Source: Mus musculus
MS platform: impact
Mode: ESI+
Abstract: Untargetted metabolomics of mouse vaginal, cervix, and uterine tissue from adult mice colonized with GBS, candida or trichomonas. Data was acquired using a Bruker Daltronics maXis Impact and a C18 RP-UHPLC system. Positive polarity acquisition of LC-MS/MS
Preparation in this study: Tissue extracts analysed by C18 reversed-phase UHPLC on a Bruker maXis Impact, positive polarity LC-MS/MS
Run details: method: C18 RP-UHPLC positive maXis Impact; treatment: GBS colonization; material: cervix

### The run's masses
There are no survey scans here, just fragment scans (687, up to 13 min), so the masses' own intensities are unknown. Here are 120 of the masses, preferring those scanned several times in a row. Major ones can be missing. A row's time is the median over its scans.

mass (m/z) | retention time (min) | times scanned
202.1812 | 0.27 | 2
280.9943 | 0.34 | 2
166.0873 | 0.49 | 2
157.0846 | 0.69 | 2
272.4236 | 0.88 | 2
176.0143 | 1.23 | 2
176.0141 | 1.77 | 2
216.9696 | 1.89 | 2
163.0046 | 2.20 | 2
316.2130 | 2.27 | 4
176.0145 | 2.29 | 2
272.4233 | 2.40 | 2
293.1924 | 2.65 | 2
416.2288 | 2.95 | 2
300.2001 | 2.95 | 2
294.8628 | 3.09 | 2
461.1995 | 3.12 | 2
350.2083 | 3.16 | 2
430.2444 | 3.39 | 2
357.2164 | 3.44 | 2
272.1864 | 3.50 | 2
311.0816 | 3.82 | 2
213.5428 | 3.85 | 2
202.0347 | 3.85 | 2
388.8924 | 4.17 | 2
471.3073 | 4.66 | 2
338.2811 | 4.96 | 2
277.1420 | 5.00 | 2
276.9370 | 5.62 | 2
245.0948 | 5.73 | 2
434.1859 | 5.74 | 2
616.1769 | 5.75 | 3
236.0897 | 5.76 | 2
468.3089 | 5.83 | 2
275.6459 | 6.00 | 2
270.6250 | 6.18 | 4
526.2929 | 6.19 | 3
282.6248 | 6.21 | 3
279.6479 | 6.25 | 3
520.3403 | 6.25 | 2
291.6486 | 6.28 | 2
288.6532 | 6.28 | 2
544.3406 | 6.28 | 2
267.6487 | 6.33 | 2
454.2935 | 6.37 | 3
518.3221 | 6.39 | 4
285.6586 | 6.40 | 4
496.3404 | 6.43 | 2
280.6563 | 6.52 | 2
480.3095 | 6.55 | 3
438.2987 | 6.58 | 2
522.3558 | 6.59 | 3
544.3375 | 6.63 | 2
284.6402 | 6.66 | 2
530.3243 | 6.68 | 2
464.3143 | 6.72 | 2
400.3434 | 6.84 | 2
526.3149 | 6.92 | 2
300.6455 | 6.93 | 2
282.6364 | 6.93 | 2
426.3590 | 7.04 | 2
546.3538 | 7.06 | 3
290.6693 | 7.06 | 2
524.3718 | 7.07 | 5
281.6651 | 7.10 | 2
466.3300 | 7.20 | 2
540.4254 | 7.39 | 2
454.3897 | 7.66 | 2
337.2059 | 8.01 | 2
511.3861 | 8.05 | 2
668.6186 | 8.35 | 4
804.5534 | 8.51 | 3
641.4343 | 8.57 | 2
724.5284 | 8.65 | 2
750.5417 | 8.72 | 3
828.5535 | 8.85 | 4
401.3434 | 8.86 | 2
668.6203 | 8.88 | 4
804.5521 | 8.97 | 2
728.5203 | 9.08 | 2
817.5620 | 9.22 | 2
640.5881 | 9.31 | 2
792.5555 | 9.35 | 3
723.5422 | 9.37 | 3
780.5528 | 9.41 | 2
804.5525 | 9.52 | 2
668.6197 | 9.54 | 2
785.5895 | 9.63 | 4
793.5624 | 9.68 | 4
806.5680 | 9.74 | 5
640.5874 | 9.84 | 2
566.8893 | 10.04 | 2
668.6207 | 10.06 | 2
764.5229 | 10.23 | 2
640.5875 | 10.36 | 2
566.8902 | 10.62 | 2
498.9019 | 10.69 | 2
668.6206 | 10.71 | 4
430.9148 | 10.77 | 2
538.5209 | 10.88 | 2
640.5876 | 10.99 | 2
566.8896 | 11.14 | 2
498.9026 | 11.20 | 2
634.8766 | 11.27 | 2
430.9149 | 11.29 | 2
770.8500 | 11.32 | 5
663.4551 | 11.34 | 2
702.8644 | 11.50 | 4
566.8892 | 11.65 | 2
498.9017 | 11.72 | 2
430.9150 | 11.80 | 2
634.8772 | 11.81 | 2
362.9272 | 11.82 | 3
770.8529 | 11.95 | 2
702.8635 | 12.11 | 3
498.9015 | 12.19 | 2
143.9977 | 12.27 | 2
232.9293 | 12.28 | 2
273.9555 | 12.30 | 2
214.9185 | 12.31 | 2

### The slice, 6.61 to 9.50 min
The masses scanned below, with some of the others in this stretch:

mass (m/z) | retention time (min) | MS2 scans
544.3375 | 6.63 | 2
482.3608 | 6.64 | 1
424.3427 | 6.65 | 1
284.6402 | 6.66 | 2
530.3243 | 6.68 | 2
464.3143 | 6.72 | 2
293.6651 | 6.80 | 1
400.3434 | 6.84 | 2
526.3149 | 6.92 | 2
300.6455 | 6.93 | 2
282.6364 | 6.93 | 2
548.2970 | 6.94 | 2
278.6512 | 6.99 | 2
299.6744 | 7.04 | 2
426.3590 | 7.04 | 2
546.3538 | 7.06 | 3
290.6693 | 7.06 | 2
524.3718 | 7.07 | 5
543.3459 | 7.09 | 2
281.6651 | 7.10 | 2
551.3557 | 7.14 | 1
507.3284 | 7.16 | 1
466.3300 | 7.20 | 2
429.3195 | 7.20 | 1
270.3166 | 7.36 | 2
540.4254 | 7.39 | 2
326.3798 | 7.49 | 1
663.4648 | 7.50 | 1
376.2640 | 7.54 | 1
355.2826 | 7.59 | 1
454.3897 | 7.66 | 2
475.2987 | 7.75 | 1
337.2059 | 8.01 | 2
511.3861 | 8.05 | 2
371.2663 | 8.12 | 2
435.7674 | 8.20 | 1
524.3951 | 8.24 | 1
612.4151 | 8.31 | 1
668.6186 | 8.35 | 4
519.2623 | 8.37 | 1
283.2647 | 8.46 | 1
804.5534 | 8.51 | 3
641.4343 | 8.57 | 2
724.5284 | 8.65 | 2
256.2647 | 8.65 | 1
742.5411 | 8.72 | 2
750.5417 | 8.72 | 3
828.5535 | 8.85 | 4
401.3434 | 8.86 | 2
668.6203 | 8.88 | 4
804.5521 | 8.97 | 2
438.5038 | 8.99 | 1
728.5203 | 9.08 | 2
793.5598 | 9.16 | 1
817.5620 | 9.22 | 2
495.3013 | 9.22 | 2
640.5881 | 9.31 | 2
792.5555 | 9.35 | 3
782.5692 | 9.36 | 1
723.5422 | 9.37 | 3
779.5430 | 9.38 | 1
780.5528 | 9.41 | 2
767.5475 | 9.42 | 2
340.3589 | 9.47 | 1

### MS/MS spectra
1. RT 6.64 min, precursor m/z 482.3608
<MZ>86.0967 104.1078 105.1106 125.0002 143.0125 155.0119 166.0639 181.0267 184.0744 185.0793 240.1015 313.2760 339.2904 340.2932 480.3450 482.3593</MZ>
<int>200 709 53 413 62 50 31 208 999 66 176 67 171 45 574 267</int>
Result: Probably LPC O-16:0, C24H52NO6P, as [M+H]+. (p = 0.75).
Annotated peaks:
- 86.0967 C5H12N+
- 104.1078 C5H14NO+
- 125.0002 C2H6O4P+
- 155.0119 C3H8O5P+
- 181.0267 C5H10O5P+
- 184.0744 C5H15NO4P+
- 240.1015 C8H19NO5P+
- 313.2760 C19H37O3+
- 339.2904 C21H39O3+
- 482.3593 C24H53NO6P+ precursor

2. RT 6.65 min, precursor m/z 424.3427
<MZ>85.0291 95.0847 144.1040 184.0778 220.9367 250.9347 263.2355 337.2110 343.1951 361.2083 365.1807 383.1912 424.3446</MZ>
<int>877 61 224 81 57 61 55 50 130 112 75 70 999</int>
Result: Composition C25H46NO4+; not identified further. (p = 0.96). Likely class: Fatty Acyls. A better scan would help confirm this.
Annotated peaks:
- 85.0291 C4H5O2+
- 424.3446 C25H46NO4+ precursor

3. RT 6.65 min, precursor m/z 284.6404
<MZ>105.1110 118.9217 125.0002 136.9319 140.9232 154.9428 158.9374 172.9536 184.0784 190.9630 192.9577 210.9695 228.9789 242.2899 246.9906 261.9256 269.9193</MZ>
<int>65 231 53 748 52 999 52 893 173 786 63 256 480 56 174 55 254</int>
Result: Likely inorganic or metal-containing ion. (p = 0.80)

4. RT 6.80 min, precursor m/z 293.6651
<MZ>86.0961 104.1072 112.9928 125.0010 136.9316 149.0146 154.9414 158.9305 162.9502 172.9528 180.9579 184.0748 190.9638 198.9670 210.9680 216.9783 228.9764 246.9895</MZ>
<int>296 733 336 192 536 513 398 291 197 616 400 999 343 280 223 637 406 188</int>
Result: Unknown.

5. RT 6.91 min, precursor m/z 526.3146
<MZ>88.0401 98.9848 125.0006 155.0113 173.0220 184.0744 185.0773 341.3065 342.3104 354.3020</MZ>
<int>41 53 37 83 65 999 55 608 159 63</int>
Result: A weak lead: LPS 18:0, C24H48NO9P, [M+H]+. (p = 0.58).
Annotated peaks:
- 88.0401 C3H6NO2+
- 98.9848 H4O4P+
- 155.0113 C3H8O5P+
- 173.0220 C3H10O6P+
- 184.0744 C5H15NO4P+
- 341.3065 C21H41O3+ loss of C3H8NO6P
- 354.3020 C21H40NO3+ loss of C3H9O6P

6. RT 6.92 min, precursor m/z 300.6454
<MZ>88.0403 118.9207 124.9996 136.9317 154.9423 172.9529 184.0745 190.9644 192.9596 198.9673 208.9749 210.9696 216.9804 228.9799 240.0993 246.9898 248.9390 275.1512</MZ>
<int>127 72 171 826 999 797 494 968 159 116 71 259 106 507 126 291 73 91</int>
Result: Likely inorganic or metal-containing ion. (p = 0.80)

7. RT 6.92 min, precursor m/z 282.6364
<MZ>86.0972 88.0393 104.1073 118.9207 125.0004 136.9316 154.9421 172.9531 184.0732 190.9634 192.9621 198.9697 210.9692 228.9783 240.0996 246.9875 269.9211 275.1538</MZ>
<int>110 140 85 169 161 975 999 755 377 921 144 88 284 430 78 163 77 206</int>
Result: Likely inorganic or metal-containing ion. (p = 0.80)

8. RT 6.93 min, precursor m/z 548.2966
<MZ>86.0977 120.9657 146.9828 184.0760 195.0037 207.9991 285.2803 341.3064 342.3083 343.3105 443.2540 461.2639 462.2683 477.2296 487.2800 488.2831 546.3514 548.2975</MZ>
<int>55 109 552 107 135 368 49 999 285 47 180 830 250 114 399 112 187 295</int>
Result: Elutes with scan 5, and together they fit one molecule, C24H48NO9P, as [M+H]+ there and [M+Na]+ here. A weak lead: LPS 18:0, C24H48NO9P, [M+Na]+. (p = 0.65).
Annotated peaks:
- 86.0977 C5H12N+
- 146.9828 C2H5NaO4P+
- 184.0760 C12H10NO+
- 195.0037 C3H9NaO6P+
- 207.9991 C3H8NNaO6P+
- 285.2803 C18H37O2+
- 341.3064 C21H41O3+
- 487.2800 C23H45NaO7P+ loss of CH3NO2
- 548.2975 C24H48NNaO9P+ precursor

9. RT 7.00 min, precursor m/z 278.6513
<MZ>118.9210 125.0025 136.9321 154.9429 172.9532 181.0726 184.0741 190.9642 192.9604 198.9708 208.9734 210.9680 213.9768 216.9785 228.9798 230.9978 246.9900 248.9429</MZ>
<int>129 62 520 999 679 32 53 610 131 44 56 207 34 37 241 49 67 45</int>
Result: Likely inorganic or metal-containing ion. (p = 0.80)

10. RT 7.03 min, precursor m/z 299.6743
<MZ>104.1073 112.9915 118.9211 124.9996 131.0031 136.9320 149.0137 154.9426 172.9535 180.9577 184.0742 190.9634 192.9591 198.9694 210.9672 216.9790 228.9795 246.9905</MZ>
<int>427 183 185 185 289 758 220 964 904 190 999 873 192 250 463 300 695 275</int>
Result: Unknown.

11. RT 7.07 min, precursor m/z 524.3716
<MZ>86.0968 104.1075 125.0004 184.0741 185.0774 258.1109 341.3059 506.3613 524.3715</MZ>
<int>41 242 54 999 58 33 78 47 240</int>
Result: lysophosphatidylcholine; LPC 18:0; C26H54NO7P; [M+H]+. Branching and the place of the chain on the backbone are not determined.
Annotated peaks:
- 86.0968 C5H12N+
- 104.1075 C5H14NO+
- 125.0004 C2H6O4P+
- 184.0741 C5H15NO4P+
- 341.3059 C21H41O3+ loss of C5H14NO4P
- 506.3613 C26H53NO6P+ loss of H2O
- 524.3715 C26H55NO7P+ precursor

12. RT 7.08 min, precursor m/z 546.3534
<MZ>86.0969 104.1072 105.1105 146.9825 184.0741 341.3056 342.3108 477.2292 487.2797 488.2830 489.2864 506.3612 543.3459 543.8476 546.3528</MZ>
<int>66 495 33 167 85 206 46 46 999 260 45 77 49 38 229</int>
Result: Appears at about the same time as scan 11, and together they fit one molecule, C26H54NO7P, as [M+H]+ there and [M+Na]+ here. A weak lead: LPC 18:0, C26H54NO7P, [M+Na]+.

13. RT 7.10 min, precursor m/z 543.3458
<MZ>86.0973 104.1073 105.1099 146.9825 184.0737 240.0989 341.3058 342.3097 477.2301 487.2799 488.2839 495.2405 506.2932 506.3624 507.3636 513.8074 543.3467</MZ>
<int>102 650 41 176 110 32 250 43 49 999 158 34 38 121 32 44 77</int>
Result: Not annotated.

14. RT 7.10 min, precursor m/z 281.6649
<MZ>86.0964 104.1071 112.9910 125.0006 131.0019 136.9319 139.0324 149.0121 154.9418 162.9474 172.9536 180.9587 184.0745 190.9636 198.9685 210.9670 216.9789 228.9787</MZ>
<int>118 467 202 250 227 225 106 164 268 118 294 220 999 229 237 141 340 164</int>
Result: Not annotated.

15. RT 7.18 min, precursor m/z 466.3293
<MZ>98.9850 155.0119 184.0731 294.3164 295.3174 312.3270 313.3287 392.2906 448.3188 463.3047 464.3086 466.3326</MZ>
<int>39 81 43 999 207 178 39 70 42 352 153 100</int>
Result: Probably LPE O-18:1, C23H48NO6P, as [M+H]+. A better scan would help confirm this. (p = 0.84).
Annotated peaks:
- 155.0119 C3H8O5P+
- 294.3164 C20H40N+ loss of C3H9O6P
- 312.3270 C20H42NO+ loss of C3H7O5P
- 466.3326 C23H49NO6P+ precursor

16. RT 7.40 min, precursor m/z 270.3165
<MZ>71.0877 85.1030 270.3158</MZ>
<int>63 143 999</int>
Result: Ion formula probably C18H40N+. A better scan would help confirm this.

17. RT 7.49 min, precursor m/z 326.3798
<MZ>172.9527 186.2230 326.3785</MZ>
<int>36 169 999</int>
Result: [M]+ of C22H48N; a weak lead is Didecyl-dimethylammonium, CCCCCCCCCC[N+](C)(C)CCCCCCCCCC or something close to it. (p = 0.62). Likely class: Organonitrogen compounds. A better scan would help confirm this.
Annotated peaks:
- 186.2230 C12H28N+ loss of C10H20
- 326.3785 C22H48N+ precursor

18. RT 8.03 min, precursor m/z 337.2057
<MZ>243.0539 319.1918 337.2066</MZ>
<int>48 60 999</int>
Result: Ion formula probably C19H30ClN2O+. A better scan would help confirm this.

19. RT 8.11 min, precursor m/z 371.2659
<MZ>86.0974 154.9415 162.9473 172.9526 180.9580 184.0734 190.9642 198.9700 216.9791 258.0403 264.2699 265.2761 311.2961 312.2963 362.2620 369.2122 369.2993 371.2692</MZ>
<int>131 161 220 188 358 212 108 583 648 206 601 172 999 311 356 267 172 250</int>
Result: Not annotated.

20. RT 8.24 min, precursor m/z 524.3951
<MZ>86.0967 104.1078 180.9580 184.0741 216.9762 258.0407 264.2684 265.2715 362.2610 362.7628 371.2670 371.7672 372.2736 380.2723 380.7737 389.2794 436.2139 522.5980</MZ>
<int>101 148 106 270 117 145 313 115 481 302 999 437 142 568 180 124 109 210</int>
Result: Unknown.

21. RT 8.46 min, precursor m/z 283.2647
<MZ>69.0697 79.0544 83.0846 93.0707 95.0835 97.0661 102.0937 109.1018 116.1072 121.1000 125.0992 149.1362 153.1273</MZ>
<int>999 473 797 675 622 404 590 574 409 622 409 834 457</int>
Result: Ion C18H35O2+, likely [M+H]+ of C18H34O2; structure open.

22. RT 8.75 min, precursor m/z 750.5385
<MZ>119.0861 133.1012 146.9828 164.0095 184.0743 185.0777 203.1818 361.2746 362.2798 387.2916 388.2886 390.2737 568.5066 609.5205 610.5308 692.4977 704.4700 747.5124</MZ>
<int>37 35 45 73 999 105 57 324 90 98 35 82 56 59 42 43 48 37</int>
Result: Ion formula probably C41H78NNaO7P+. This ion alone may not settle the call. (p = 0.80).
Annotated peaks:
- 146.9828 C2H5NaO4P+
- 164.0095 C2H8NNaO4P+
- 387.2916 C25H39O3+
- 610.5308 C35H74NNaO3P+ loss of C6H4O4

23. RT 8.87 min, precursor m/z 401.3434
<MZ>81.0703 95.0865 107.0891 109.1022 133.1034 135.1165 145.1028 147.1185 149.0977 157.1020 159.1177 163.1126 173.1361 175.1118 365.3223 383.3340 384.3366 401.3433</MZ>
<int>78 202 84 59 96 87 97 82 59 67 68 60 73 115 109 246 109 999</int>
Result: Ion C27H45O2+, likely [M+H]+ of C27H44O2; structure open. (p = 1.00). Likely class: Steroids and steroid derivatives.
Annotated peaks:
- 81.0703 C6H9+
- 95.0865 C7H11+
- 109.1022 C8H13+
- 145.1028 C11H13+
- 147.1185 C11H15+
- 149.0977 C10H13O+
- 157.1020 C12H13+
- 159.1177 C12H15+
- 163.1126 C11H15O+
- 175.1118 C12H15O+
- 365.3223 C27H41+ loss of 2 H2O
- 383.3340 C27H43O+ loss of H2O
- 401.3433 C27H45O2+ precursor

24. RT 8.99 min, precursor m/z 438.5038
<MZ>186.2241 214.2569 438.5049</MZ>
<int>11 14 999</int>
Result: Composition C30H64N+; not identified further. A better scan would help confirm this.

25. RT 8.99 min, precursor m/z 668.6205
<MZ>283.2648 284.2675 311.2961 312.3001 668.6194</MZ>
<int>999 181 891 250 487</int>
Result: Ion formula probably C41H82NO5+.
Annotated peaks:
- 283.2648 C18H35O2+
- 311.2961 C20H39O2+
- 668.6194 C41H82NO5+ precursor

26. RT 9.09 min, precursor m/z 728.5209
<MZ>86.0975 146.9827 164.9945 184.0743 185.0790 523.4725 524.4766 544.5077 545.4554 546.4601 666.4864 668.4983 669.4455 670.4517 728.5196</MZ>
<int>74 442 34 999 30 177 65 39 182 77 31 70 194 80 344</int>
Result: Ion formula probably C38H76NNaO8P+. (p = 0.87). Likely class: Glycerophospholipids.
Annotated peaks:
- 86.0975 C5H12N+
- 146.9827 C2H5NaO4P+
- 545.4554 C33H62NaO4+ loss of C5H14NO4P
- 728.5196 C38H76NNaO8P+ precursor

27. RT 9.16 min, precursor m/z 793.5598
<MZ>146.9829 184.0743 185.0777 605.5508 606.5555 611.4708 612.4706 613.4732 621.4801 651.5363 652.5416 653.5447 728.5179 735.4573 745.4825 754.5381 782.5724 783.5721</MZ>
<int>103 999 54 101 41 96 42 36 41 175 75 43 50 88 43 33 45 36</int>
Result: Ion formula probably C45H79NO8P+. (p = 0.85) Likely class: Glycerophospholipids. What was isolated is the M+1 isotope of that ion.

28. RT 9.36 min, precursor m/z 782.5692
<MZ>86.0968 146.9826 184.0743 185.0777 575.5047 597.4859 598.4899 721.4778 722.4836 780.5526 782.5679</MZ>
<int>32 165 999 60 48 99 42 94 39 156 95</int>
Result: Ion formula probably C44H81NO8P+. (p = 0.70). Likely class: Glycerophospholipids.
Annotated peaks:
- 184.0743 C5H15NO4P+
- 575.5047 C37H67O4+
- 597.4859 C32H70O7P+ loss of C12H11NO
- 782.5679 C44H81NO8P+ precursor

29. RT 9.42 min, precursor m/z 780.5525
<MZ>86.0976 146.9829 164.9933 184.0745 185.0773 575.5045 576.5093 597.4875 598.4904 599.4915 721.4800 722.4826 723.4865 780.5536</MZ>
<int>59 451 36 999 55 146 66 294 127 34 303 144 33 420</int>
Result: Ion formula probably C42H80NNaO8P+. (p = 0.62). Likely class: Glycerophospholipids.
Annotated peaks:
- 86.0976 C5H12N+
- 146.9829 C2H5NaO4P+
- 721.4800 C39H71NaO8P+ loss of C3H9N
- 780.5536 C42H80NNaO8P+ precursor

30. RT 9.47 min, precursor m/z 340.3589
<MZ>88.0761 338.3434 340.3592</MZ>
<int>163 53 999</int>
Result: Ion C22H46NO+, likely [M+H]+ of C22H45NO; structure open. A better scan would help confirm this. (p = 0.84).
Annotated peaks:
- 88.0761 C4H10NO+
- 340.3592 C22H46NO+ precursor
Possible structures for C22H45NO [M+H]+ (probability):
- 4-octadecylmorpholine, CCCCCCCCCCCCCCCCCCN1CCOCC1: 0.13
- N-octadecylbutanamide, CCCCCCCCCCCCCCCCCCNC(=O)CCC: 0.03
- something else: 0.84

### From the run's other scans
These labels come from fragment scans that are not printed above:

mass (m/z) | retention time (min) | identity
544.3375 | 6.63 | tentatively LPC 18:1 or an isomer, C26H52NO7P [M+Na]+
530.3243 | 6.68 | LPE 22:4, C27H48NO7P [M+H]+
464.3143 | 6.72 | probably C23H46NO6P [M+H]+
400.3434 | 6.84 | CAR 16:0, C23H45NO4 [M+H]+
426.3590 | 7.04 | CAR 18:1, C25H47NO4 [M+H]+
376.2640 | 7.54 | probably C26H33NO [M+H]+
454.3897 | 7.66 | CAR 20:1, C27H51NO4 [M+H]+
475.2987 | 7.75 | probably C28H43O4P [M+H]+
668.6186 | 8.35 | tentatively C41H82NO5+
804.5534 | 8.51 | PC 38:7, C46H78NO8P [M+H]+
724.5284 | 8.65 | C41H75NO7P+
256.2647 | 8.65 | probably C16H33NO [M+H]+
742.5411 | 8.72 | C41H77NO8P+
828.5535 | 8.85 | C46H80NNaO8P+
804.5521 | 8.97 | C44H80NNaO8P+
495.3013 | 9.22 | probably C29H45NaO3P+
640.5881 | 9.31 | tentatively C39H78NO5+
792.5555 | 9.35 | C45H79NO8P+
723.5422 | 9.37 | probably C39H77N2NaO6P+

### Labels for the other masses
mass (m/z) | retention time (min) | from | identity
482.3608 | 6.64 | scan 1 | likely LPC O-16:0, C24H52NO6P [M+H]+
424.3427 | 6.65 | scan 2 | probably C25H46NO4+
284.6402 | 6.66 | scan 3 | probably an inorganic or metal-containing ion
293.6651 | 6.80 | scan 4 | unknown
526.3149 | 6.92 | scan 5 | tentatively LPS 18:0, C24H48NO9P [M+H]+
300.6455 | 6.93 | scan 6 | probably an inorganic or metal-containing ion
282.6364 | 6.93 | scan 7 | probably an inorganic or metal-containing ion
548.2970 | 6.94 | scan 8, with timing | probably [M+Na]+ of the molecule that gives 526.3149 (tentatively LPS 18:0)
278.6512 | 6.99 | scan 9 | probably an inorganic or metal-containing ion
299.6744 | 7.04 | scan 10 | unknown
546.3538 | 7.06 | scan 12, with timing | probably [M+Na]+ of the molecule that gives 524.3718 (LPC 18:0)
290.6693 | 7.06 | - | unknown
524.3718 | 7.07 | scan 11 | LPC 18:0, C26H54NO7P [M+H]+
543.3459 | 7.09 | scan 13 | unknown
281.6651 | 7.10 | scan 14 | unknown
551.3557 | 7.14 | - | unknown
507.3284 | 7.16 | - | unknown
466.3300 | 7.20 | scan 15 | likely LPE O-18:1, C23H48NO6P [M+H]+
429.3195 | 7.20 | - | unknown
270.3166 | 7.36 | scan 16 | tentatively C18H40N+
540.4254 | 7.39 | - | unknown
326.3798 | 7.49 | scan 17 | tentatively Didecyl-dimethylammonium or an isomer, C22H48N [M]+, usually a lab contaminant
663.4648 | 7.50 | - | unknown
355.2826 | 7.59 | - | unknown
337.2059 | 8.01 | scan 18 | tentatively C19H30ClN2O+
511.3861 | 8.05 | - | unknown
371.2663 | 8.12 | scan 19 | unknown
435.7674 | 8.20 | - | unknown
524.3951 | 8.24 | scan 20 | unknown
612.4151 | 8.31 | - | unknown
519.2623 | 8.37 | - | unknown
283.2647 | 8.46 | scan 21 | probably C18H34O2 [M+H]+
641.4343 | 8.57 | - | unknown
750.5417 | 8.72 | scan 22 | tentatively C41H78NNaO7P+
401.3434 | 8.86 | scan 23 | probably C27H44O2 [M+H]+
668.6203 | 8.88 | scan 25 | tentatively C41H82NO5+
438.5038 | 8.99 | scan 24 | probably C30H64N+
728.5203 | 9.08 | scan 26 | tentatively C38H76NNaO8P+
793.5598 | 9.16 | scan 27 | perhaps an isotope peak of C45H79NO8P+
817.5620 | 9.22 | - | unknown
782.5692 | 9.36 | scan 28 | tentatively C44H81NO8P+
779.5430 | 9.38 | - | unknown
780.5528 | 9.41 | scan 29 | tentatively C42H80NNaO8P+
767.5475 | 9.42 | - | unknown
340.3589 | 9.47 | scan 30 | probably C22H45NO [M+H]+

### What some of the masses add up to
- At 6.92 min, 2 masses probably come from one molecule, tentatively LPS 18:0 (C24H48NO9P): 526.3149 [M+H]+ and 548.2970 [M+Na]+.
- At 7.07 min, 2 masses probably come from one molecule, LPC 18:0 (C26H54NO7P): 524.3718 [M+H]+ and 546.3538 [M+Na]+.